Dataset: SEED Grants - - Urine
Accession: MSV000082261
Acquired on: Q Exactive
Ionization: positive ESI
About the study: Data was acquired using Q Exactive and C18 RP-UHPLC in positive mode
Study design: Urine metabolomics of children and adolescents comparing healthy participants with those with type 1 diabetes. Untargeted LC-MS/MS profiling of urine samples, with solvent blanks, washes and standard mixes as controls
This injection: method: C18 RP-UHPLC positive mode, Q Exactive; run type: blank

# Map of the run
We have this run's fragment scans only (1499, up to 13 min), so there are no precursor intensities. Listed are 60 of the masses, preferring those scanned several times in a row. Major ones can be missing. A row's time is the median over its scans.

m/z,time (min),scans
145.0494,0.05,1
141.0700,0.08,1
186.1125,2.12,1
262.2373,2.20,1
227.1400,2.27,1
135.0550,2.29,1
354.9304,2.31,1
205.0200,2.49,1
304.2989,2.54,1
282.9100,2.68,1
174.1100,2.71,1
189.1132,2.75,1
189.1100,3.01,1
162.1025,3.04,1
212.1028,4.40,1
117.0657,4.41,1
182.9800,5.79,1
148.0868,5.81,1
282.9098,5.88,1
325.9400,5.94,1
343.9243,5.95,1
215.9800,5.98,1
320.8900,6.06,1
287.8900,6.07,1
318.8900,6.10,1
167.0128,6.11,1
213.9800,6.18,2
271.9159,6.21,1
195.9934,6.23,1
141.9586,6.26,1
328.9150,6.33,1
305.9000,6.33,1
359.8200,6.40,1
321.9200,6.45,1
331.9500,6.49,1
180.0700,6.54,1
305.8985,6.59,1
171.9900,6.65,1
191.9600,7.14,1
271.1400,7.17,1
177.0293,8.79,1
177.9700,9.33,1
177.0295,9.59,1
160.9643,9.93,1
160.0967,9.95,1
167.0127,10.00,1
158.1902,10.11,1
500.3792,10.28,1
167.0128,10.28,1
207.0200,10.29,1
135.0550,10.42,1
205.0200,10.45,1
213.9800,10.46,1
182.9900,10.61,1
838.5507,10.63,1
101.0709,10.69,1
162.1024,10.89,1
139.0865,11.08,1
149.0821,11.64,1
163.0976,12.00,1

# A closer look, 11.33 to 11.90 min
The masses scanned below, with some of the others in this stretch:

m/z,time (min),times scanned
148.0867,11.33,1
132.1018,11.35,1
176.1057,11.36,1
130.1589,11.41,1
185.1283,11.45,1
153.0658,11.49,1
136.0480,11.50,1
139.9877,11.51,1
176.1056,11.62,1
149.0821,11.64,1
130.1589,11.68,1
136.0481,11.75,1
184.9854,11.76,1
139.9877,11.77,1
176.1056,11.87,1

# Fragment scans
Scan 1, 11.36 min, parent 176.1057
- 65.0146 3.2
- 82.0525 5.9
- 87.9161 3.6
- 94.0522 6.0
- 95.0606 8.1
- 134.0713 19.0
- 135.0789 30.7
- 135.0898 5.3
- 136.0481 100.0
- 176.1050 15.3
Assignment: Fragments with one fitting formula: 134.0713 C7H8N3+.

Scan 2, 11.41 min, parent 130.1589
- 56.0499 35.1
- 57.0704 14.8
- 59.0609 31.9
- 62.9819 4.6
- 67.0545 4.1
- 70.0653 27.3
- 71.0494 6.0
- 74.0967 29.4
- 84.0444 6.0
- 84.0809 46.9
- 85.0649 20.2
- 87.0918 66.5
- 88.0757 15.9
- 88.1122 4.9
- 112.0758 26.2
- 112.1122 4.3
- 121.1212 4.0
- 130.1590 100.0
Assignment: Composition C8H20N+; not identified further.

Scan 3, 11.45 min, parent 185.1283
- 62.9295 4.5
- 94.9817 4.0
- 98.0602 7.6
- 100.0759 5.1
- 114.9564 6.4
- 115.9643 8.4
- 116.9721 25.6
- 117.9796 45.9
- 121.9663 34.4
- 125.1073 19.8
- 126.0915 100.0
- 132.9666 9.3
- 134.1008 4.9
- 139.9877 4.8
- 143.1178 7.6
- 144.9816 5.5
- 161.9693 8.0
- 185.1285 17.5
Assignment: [M+H]+ of C9H16N2O2; a weak lead is N-[3-(2-oxopyrrolidin-1-yl)propyl]acetamide, CC(=O)NCCCN1CCCC1=O or something close to it. Likely class: Pyrrolidines.
Fragment ions:
  m/z 185.1285 precursor
  m/z 143.1178 C7H15N2O+ (C2H2O lost)
  m/z 126.0915 C7H12NO+ (C2H5NO lost)
  m/z 125.1073 C7H13N2+ (C2H4O2 lost)
  m/z 100.0759 C5H10NO+ (C4H7NO lost)
  m/z 98.0602 C5H8NO+ (C4H9NO lost)
Candidates for C9H16N2O2 [M+H]+, with the chance of each:
  N-[3-(2-oxopyrrolidin-1-yl)propyl]acetamide, CC(=O)NCCCN1CCCC1=O (40%)
  not listed (60%)

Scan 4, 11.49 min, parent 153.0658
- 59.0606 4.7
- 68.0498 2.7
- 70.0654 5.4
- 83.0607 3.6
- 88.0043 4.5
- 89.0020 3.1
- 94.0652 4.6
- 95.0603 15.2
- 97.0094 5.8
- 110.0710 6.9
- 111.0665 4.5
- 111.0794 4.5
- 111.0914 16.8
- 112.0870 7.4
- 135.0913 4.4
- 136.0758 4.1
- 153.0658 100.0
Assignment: Ion formula probably C7H9N2O2+. This spectrum alone may not be enough to confirm it.

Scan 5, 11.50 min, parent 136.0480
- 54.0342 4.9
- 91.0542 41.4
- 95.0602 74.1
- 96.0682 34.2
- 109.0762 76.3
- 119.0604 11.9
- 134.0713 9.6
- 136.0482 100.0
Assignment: Fragments with one fitting formula: 54.0342 C3H4N+.

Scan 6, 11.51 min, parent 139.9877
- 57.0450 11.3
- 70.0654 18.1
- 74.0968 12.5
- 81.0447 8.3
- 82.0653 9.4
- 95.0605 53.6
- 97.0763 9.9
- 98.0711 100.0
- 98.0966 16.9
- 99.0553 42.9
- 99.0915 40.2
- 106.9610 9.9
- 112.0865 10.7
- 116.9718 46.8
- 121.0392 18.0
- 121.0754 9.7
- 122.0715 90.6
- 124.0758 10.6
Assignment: Unassigned.

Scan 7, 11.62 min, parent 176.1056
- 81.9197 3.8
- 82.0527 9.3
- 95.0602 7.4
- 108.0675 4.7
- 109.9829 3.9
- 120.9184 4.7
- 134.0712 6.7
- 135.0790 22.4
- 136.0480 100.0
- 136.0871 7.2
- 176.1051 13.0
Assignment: Fragments with one fitting formula: 134.0712 C7H8N3+.

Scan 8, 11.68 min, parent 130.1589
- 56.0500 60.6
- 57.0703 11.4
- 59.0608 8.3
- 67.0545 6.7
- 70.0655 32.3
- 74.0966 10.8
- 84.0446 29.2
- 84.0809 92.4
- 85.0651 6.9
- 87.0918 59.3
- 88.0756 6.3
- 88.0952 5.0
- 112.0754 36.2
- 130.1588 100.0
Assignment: Composition C8H20N+; not identified further.

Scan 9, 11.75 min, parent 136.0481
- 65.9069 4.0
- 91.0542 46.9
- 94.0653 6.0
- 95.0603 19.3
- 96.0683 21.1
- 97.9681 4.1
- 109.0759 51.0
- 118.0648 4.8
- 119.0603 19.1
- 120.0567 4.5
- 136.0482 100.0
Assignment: Unknown.

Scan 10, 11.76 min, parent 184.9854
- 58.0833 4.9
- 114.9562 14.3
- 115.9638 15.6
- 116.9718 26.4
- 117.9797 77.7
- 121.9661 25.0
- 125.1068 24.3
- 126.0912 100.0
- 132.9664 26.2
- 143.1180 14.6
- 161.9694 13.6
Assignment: Reads as inorganic or metal-containing ion.

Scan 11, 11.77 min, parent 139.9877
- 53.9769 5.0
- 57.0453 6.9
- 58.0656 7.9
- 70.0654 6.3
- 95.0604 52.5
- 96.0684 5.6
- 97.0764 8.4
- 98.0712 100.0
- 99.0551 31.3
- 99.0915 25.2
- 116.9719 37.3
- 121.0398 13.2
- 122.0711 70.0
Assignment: Not annotated.

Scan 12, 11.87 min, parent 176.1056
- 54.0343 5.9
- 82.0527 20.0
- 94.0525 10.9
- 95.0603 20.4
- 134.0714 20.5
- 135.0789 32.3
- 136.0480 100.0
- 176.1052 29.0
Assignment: Fragments with one fitting formula: 134.0714 C7H8N3+, 54.0343 C3H4N+.

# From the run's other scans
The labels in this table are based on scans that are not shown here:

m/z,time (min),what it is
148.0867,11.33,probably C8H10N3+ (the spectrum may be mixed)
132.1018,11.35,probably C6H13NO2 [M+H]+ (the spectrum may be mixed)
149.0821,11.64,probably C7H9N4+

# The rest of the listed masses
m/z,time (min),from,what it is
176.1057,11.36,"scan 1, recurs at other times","no label (perhaps background, or a peak's tail)"
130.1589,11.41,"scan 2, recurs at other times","probably C8H20N+ (perhaps background, or a peak's tail)"
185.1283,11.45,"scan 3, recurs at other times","tentatively N-[3-(2-oxopyrrolidin-1-yl)propyl]acetamide or an isomer, C9H16N2O2 [M+H]+ (perhaps background, or a peak's tail)"
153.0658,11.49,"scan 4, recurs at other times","tentatively C7H9N2O2+ (perhaps background, or a peak's tail)"
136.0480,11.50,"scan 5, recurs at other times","no label (perhaps background, or a peak's tail)"
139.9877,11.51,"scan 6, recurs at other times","no label (perhaps background, or a peak's tail)"
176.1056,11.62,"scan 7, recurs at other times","no label (perhaps background, or a peak's tail)"
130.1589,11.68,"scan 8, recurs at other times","probably C8H20N+ (perhaps background, or a peak's tail)"
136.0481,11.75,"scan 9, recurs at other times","no label (perhaps background, or a peak's tail)"
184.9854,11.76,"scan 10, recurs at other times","probably an inorganic or metal-containing ion (perhaps background, or a peak's tail)"
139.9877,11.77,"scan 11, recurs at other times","no label (perhaps background, or a peak's tail)"
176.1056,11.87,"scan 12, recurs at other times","no label (perhaps background, or a peak's tail)"